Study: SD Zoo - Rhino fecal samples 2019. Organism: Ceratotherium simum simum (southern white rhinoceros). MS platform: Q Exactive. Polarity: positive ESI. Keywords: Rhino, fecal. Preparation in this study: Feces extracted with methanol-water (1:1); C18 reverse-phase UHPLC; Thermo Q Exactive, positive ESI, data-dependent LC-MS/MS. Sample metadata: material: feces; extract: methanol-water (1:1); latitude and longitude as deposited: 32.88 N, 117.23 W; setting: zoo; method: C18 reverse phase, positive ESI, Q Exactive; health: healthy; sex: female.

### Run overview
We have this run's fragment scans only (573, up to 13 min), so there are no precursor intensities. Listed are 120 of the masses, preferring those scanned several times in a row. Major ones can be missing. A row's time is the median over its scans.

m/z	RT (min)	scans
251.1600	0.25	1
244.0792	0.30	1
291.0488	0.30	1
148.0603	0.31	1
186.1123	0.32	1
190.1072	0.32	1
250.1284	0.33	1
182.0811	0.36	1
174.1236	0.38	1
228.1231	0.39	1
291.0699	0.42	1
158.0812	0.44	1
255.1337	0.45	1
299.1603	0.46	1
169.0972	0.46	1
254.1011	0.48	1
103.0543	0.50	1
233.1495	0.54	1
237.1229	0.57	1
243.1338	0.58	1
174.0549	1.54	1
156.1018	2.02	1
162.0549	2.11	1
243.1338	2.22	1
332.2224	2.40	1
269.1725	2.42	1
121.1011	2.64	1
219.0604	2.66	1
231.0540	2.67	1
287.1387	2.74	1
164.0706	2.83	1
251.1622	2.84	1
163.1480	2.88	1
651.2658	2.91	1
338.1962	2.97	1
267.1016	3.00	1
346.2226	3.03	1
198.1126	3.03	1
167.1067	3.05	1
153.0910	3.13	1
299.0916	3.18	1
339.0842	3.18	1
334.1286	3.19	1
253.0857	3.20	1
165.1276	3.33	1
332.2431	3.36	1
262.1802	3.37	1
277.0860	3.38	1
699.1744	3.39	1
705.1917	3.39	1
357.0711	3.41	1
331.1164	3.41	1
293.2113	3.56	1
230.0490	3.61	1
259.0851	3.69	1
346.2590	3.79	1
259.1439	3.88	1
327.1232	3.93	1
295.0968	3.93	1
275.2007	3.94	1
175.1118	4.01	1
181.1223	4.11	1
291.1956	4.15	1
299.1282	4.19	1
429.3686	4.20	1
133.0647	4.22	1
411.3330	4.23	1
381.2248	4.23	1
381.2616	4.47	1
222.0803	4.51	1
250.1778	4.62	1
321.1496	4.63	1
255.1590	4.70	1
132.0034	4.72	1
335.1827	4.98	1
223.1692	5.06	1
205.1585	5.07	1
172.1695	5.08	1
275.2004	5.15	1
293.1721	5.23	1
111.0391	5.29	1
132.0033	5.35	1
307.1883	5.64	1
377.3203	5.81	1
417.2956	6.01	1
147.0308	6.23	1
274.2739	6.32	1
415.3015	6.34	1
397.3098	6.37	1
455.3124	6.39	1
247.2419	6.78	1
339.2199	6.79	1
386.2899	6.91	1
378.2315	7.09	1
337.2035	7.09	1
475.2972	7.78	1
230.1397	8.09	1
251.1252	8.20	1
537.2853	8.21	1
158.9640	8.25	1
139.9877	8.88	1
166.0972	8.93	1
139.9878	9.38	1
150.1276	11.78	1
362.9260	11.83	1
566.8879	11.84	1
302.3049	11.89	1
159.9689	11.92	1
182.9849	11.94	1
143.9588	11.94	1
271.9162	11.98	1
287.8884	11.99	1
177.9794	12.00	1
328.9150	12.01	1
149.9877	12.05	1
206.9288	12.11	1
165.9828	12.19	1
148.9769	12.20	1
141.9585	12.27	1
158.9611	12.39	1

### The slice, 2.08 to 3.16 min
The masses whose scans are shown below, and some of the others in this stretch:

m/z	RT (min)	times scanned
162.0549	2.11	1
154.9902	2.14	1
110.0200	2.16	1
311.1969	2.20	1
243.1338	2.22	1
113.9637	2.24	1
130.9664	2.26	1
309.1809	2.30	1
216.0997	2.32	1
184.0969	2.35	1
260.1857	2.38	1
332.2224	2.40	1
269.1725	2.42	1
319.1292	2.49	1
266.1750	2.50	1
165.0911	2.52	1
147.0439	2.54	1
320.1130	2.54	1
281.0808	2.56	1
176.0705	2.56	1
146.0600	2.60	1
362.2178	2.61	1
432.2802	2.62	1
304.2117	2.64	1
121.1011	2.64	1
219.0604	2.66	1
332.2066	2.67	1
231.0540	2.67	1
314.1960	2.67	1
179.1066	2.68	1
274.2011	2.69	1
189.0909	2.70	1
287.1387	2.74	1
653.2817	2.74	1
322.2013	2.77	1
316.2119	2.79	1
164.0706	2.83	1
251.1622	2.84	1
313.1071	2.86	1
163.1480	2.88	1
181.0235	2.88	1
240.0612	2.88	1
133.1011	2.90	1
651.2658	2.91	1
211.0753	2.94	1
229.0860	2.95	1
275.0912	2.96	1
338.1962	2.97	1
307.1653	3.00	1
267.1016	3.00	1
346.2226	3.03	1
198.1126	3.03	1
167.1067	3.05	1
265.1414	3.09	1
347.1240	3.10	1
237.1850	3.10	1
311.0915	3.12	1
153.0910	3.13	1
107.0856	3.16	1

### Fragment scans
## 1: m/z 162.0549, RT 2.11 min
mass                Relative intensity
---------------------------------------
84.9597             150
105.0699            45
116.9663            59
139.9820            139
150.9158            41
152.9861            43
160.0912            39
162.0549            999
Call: Tentative composition C9H8NO2+. This scan alone may not settle the call.

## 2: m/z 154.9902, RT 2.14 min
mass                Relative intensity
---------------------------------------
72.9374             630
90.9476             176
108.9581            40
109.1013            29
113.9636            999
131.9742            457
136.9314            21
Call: Reads as inorganic or metal-containing ion.

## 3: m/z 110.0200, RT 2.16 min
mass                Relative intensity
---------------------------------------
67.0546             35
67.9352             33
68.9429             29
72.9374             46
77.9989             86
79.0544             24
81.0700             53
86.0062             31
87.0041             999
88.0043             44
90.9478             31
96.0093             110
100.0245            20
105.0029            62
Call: Reads as inorganic or metal-containing ion. This scan alone may not settle the call.

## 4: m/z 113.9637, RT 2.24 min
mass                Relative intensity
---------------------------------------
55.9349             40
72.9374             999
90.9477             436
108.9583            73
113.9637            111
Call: Probably not a sample metabolite as such: iron adduct ion, FeC2H4NO+.

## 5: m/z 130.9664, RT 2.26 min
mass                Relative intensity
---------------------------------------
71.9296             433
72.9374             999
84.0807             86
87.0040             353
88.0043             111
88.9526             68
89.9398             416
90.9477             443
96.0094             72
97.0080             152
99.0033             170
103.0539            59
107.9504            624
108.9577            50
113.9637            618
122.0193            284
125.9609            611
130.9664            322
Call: Probably not a sample metabolite as such: iron adduct ion, FeC2H5NO2+.

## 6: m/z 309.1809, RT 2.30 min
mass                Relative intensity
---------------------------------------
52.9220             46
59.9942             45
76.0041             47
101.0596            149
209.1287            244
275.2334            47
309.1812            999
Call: Likely formula C16H24N2O4 ([M+H]+, ion C16H25N2O4+).
Assigned peaks:
m/z 309.1812 precursor
m/z 209.1287 C11H17N2O2+
m/z 101.0596 C5H9O2+

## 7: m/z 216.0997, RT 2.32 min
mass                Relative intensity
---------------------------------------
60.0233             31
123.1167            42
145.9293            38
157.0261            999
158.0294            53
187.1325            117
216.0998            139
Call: Likely formula C11H15NO2 ([M+Na]+, ion C11H15NNaO2+). This scan alone may not settle the call.
Assigned peaks:
m/z 216.0998 precursor
m/z 157.0261 C8H6NaO2+ (loss of C3H9N)
m/z 123.1167 C9H15+ (loss of C2NNaO2)

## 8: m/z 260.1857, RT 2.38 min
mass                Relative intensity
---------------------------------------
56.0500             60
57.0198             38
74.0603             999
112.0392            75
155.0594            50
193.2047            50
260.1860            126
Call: Tentative composition C13H26NO4+.
Assigned peaks:
m/z 260.1860 precursor
m/z 112.0392 C5H6NO2+
m/z 74.0603 C3H8NO+
m/z 56.0500 C3H6N+

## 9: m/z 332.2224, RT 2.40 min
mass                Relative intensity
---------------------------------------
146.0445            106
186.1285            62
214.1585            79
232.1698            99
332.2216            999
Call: Tentative composition C20H30NO3+. This scan alone may not settle the call.
Assigned peaks:
m/z 332.2216 precursor
m/z 232.1698 C15H22NO+
m/z 214.1585 C15H20N+
m/z 186.1285 C13H16N+

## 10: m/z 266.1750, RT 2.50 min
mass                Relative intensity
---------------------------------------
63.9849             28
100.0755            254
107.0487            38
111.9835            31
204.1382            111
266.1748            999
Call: Likely formula C15H23NO3 ([M+H]+, ion C15H24NO3+).
Assigned peaks:
m/z 266.1748 precursor
m/z 204.1382 C13H18NO+ (loss of C2H6O2)
m/z 107.0487 C7H7O+
m/z 100.0755 C5H10NO+

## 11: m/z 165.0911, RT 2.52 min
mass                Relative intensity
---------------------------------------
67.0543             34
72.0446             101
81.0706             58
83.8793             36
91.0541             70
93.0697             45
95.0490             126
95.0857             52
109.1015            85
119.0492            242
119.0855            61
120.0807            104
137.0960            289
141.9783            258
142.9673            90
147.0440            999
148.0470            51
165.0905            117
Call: Mass differences fit CO to 137.0960, C2H6O to 119.0492. Small ions: 137.0960 C9H13O+, 120.0807 C8H10N+, 119.0855 C9H11+, 109.1015 C8H13+, 95.0857 C7H11+, 95.0490 C6H7O+, 91.0541 C7H7+.

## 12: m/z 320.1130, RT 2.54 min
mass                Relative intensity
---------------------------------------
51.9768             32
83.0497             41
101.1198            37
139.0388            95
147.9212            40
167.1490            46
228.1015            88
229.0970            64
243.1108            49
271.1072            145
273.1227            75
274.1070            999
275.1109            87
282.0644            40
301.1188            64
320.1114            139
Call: Likely formula C16H17NO6 ([M+H]+, ion C16H18NO6+).
Assigned peaks:
m/z 320.1114 precursor
m/z 274.1070 C15H16NO4+ (loss of CH2O2)
m/z 228.1015 C14H14NO2+ (loss of C2H4O4)
m/z 139.0388 C7H7O3+
m/z 83.0497 C5H7O+

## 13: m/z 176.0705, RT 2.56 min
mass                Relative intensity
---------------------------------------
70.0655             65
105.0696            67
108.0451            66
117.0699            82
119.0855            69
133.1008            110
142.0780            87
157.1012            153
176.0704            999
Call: Tentative composition C10H10NO2+.

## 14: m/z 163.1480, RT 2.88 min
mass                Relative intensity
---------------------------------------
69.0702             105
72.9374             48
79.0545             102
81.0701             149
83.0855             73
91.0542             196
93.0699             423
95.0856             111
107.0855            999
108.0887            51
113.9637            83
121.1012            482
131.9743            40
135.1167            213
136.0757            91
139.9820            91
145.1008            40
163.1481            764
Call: Ion formula C12H19+; adduct and structure open.
Assigned peaks:
m/z 163.1481 precursor
m/z 135.1167 C10H15+ (loss of C2H4)
m/z 121.1012 C9H13+ (loss of C3H6)
m/z 107.0855 C8H11+ (loss of C4H8)
m/z 95.0856 C7H11+ (loss of C5H8)
m/z 93.0699 C7H9+ (loss of C5H10)
m/z 91.0542 C7H7+ (loss of C5H12)
m/z 83.0855 C6H11+ (loss of C6H8)
m/z 81.0701 C6H9+ (loss of C6H10)
m/z 79.0545 C6H7+ (loss of C6H12)
m/z 69.0702 C5H9+ (loss of C7H10)

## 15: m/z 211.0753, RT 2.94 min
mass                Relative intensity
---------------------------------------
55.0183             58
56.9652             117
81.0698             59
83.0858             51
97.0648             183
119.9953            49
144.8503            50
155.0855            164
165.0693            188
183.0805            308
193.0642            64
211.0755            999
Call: Ion formula C14H11O2+; adduct and structure open.
Assigned peaks:
m/z 211.0755 precursor
m/z 193.0642 C14H9O+ (loss of H2O)
m/z 183.0805 C13H11O+ (loss of CO)
m/z 165.0693 C13H9+ (loss of CH2O2)
m/z 155.0855 C12H11+ (loss of C2O2)
m/z 55.0183 C3H3O+
Candidates, with the chance of each:
Resveratrol, Oc1ccc(C=Cc2cc(O)cc(O)c2)cc1 as [M+H-H2O]+: 15%
O=C1C=C2C=C3C=CC=CC(=CC=C2O1)C3 as [M+H]+: 4%
not listed: 81%

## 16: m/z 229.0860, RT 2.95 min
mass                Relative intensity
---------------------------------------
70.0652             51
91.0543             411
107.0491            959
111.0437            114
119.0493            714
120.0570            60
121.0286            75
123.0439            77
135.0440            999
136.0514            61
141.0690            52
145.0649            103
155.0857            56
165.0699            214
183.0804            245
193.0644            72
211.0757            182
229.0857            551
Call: Ion formula C14H13O3+; adduct and structure open. Likely class: Stilbenes.
Assigned peaks:
m/z 229.0857 precursor
m/z 211.0757 C14H11O2+ (loss of H2O)
m/z 193.0644 C14H9O+ (loss of 2 H2O)
m/z 183.0804 C13H11O+ (loss of CH2O2)
m/z 165.0699 C13H9+ (loss of CH2O2 + H2O)
m/z 155.0857 C12H11+ (loss of C2H2O3)
m/z 145.0649 C10H9O+ (loss of C4H4O2)
m/z 141.0690 C11H9+ (loss of C3H4O3)
m/z 135.0440 C8H7O2+ (loss of C6H6O)
m/z 123.0439 C7H7O2+
m/z 121.0286 C7H5O2+
m/z 119.0493 C8H7O+
m/z 111.0437 C6H7O2+
m/z 107.0491 C7H7O+
m/z 91.0543 C7H7+

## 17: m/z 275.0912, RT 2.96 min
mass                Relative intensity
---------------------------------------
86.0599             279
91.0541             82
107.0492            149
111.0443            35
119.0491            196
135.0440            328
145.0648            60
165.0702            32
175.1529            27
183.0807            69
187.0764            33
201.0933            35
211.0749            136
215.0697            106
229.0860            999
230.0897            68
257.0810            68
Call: Likely formula C15H14O5 ([M+H]+, ion C15H15O5+).
Assigned peaks:
m/z 257.0810 C15H13O4+ (loss of H2O)
m/z 229.0860 C14H13O3+ (loss of CH2O2)
m/z 215.0697 C13H11O3+ (loss of C2H4O2)
m/z 211.0749 C14H11O2+ (loss of CH2O2 + H2O)
m/z 183.0807 C13H11O+ (loss of C2H4O4)
m/z 145.0648 C10H9O+
m/z 135.0440 C8H7O2+
m/z 119.0491 C8H7O+
m/z 107.0492 C7H7O+
m/z 91.0541 C7H7+

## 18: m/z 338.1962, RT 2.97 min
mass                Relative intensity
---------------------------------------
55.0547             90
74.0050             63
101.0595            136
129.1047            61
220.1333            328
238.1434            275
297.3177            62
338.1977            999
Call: Ion formula C18H28NO5+; adduct and structure open.
Assigned peaks:
m/z 338.1977 precursor
m/z 238.1434 C13H20NO3+
m/z 220.1333 C13H18NO2+
m/z 101.0595 C5H9O2+
m/z 55.0547 C4H7+
Candidates for C18H27NO5 [M+H]+, with the chance of each:
Neosarranicine, CC=C(C)C(=O)OC1CCN2CCC(COC(=O)C(=CC)CO)C12: 11%
3,6-tigloyloxy-7-hydroxytropane, CC=C(C)C(=O)OC1CC2C(O)C(OC(=O)C(C)=CC)C(C1)N2C: 6%
not listed: 83%

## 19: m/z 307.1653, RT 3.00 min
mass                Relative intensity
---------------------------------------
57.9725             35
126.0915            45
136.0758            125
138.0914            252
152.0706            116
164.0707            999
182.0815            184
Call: Ion formula C16H23N2O4+; adduct and structure open.
Assigned peaks:
m/z 182.0815 C9H12NO3+
m/z 164.0707 C9H10NO2+
m/z 152.0706 C8H10NO2+
m/z 138.0914 C8H12NO+
m/z 136.0758 C8H10NO+
m/z 126.0915 C7H12NO+

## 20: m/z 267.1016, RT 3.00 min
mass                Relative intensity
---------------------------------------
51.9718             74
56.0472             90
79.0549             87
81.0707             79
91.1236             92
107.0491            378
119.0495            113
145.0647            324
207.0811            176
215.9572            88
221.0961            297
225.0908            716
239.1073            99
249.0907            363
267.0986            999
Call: Ion formula C17H15O3+; adduct and structure open.
Assigned peaks:
m/z 267.0986 precursor
m/z 249.0907 C17H13O2+ (loss of H2O)
m/z 239.1073 C16H15O2+ (loss of CO)
m/z 225.0908 C15H13O2+ (loss of C2H2O)
m/z 221.0961 C16H13O+ (loss of CH2O2)
m/z 207.0811 C15H11O+ (loss of C2H4O2)
m/z 145.0647 C10H9O+
m/z 119.0495 C8H7O+
m/z 107.0491 C7H7O+
m/z 81.0707 C6H9+
m/z 79.0549 C6H7+

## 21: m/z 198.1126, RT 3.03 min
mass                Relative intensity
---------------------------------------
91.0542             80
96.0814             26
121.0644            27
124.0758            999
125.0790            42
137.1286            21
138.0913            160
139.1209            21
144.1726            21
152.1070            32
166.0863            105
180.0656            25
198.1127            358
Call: Likely formula C10H15NO3 ([M+H]+, ion C10H16NO3+).
Assigned peaks:
m/z 198.1127 precursor
m/z 166.0863 C9H12NO2+ (loss of CH4O)
m/z 138.0913 C8H12NO+ (loss of C2H4O2)
m/z 124.0758 C7H10NO+ (loss of C3H6O2)
m/z 91.0542 C7H7+

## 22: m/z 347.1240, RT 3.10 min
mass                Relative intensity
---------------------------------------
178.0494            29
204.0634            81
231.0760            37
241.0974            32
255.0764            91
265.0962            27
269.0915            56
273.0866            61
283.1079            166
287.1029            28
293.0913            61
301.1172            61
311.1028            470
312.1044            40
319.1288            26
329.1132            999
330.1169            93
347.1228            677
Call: Likely formula C17H18N2O6 ([M+H]+, ion C17H19N2O6+).
Assigned peaks:
m/z 347.1228 precursor
m/z 329.1132 C17H17N2O5+ (loss of H2O)
m/z 311.1028 C17H15N2O4+ (loss of 2 H2O)
m/z 293.0913 C17H13N2O3+ (loss of 3 H2O)
m/z 283.1079 C16H15N2O3+ (loss of CH2O2 + H2O)
m/z 273.0866 C14H13N2O4+ (loss of C3H6O2)
m/z 269.0915 C15H13N2O3+ (loss of C2H6O3)
m/z 255.0764 C14H11N2O3+ (loss of C3H8O3)
Candidates for C17H18N2O6 [M+H]+, with the chance of each:
O=Cc1cc(CCC(=O)O)c(Cc2[nH]c(C=O)cc2CCC(=O)O)[nH]1: 21%
not listed: 79%

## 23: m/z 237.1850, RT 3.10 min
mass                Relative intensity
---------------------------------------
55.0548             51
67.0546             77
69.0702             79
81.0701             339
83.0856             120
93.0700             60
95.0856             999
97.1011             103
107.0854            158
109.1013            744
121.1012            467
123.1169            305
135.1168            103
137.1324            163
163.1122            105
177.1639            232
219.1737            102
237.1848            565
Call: Likely formula C15H24O2 ([M+H]+, ion C15H25O2+).
Assigned peaks:
m/z 237.1848 precursor
m/z 219.1737 C15H23O+ (loss of H2O)
m/z 177.1639 C13H21+ (loss of C2H4O2)
m/z 163.1122 C11H15O+ (loss of C4H10O)
m/z 137.1324 C10H17+
m/z 135.1168 C10H15+
m/z 123.1169 C9H15+
m/z 121.1012 C9H13+
m/z 109.1013 C8H13+
m/z 107.0854 C8H11+
m/z 97.1011 C7H13+
m/z 95.0856 C7H11+
m/z 93.0700 C7H9+
m/z 83.0856 C6H11+
m/z 81.0701 C6H9+
m/z 69.0702 C5H9+
m/z 67.0546 C5H7+
m/z 55.0548 C4H7+

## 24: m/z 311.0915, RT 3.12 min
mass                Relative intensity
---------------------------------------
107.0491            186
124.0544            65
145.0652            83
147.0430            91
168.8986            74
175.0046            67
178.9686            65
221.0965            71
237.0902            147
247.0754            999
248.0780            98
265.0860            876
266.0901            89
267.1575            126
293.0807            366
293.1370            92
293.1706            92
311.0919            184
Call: Likely formula C18H14O5 ([M+H]+, ion C18H15O5+).
Assigned peaks:
m/z 311.0919 precursor
m/z 293.0807 C18H13O4+ (loss of H2O)
m/z 265.0860 C17H13O3+ (loss of CH2O2)
m/z 247.0754 C17H11O2+ (loss of CH2O2 + H2O)
m/z 237.0902 C16H13O2+ (loss of C2H2O3)
m/z 221.0965 C16H13O+ (loss of C2H2O4)
m/z 145.0652 C10H9O+
m/z 107.0491 C7H7O+

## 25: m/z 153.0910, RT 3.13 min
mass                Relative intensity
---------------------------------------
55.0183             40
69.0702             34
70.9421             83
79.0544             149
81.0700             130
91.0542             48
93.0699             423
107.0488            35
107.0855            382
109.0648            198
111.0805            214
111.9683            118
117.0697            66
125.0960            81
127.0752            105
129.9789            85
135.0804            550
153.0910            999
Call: Ion formula C9H13O2+; adduct and structure open.
Assigned peaks:
m/z 153.0910 precursor
m/z 135.0804 C9H11O+ (loss of H2O)
m/z 127.0752 C7H11O2+ (loss of C2H2)
m/z 125.0960 C8H13O+ (loss of CO)
m/z 117.0697 C9H9+ (loss of 2 H2O)
m/z 111.0805 C7H11O+ (loss of C2H2O)
m/z 109.0648 C7H9O+ (loss of C2H4O)
m/z 107.0855 C8H11+ (loss of CH2O2)
m/z 107.0488 C7H7O+ (loss of C2H6O)
m/z 93.0699 C7H9+ (loss of C2H4O2)
m/z 91.0542 C7H7+ (loss of C2H6O2)
m/z 81.0700 C6H9+ (loss of C3H4O2)
m/z 79.0544 C6H7+ (loss of C3H6O2)
m/z 69.0702 C5H9+ (loss of C4H4O2)
m/z 55.0183 C3H3O+ (loss of C6H10O)

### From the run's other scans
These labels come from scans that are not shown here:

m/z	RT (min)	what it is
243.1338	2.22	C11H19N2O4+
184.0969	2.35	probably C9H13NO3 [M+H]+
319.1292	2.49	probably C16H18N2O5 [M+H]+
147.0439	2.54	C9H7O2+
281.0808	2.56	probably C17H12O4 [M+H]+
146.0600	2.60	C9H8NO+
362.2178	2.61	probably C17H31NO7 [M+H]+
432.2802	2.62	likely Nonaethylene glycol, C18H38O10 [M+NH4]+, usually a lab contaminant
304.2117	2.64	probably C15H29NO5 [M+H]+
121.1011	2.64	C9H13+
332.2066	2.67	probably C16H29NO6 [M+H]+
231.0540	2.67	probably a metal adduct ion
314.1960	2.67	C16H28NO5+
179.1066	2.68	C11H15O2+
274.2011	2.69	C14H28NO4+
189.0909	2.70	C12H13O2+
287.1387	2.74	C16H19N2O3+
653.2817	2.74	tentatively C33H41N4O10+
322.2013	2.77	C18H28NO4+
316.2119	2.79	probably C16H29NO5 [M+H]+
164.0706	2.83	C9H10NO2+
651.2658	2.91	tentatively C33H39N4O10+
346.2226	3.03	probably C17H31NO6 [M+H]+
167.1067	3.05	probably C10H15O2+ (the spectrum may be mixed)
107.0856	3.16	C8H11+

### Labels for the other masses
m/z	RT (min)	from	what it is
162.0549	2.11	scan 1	tentatively C9H8NO2+
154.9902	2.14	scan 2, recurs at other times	probably an inorganic or metal-containing ion (perhaps background, or a peak's tail)
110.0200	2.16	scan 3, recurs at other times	probably an inorganic or metal-containing ion (perhaps background, or a peak's tail)
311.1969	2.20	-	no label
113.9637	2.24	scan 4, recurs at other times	probably an iron adduct ion (perhaps background, or a peak's tail)
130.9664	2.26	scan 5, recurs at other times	probably an iron adduct ion (perhaps background, or a peak's tail)
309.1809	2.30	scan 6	probably C16H24N2O4 [M+H]+
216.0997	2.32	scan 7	probably C11H15NO2 [M+Na]+
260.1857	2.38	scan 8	tentatively C13H26NO4+
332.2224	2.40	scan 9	tentatively C20H30NO3+
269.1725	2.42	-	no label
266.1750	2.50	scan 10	probably C15H23NO3 [M+H]+
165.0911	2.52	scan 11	no label
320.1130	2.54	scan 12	probably C16H17NO6 [M+H]+
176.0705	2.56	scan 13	tentatively C10H10NO2+
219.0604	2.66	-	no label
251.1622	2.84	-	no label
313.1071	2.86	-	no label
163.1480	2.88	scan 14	C12H19+
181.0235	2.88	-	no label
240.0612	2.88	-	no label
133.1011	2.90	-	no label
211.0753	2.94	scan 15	C14H11O2+
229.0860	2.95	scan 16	C14H13O3+
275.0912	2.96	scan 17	probably C15H14O5 [M+H]+
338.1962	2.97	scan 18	C18H28NO5+
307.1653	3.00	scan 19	C16H23N2O4+
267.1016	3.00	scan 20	C17H15O3+
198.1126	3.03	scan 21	probably C10H15NO3 [M+H]+
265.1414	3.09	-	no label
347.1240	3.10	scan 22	probably C17H18N2O6 [M+H]+
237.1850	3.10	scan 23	probably C15H24O2 [M+H]+
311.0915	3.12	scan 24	probably C18H14O5 [M+H]+
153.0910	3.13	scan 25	C9H13O2+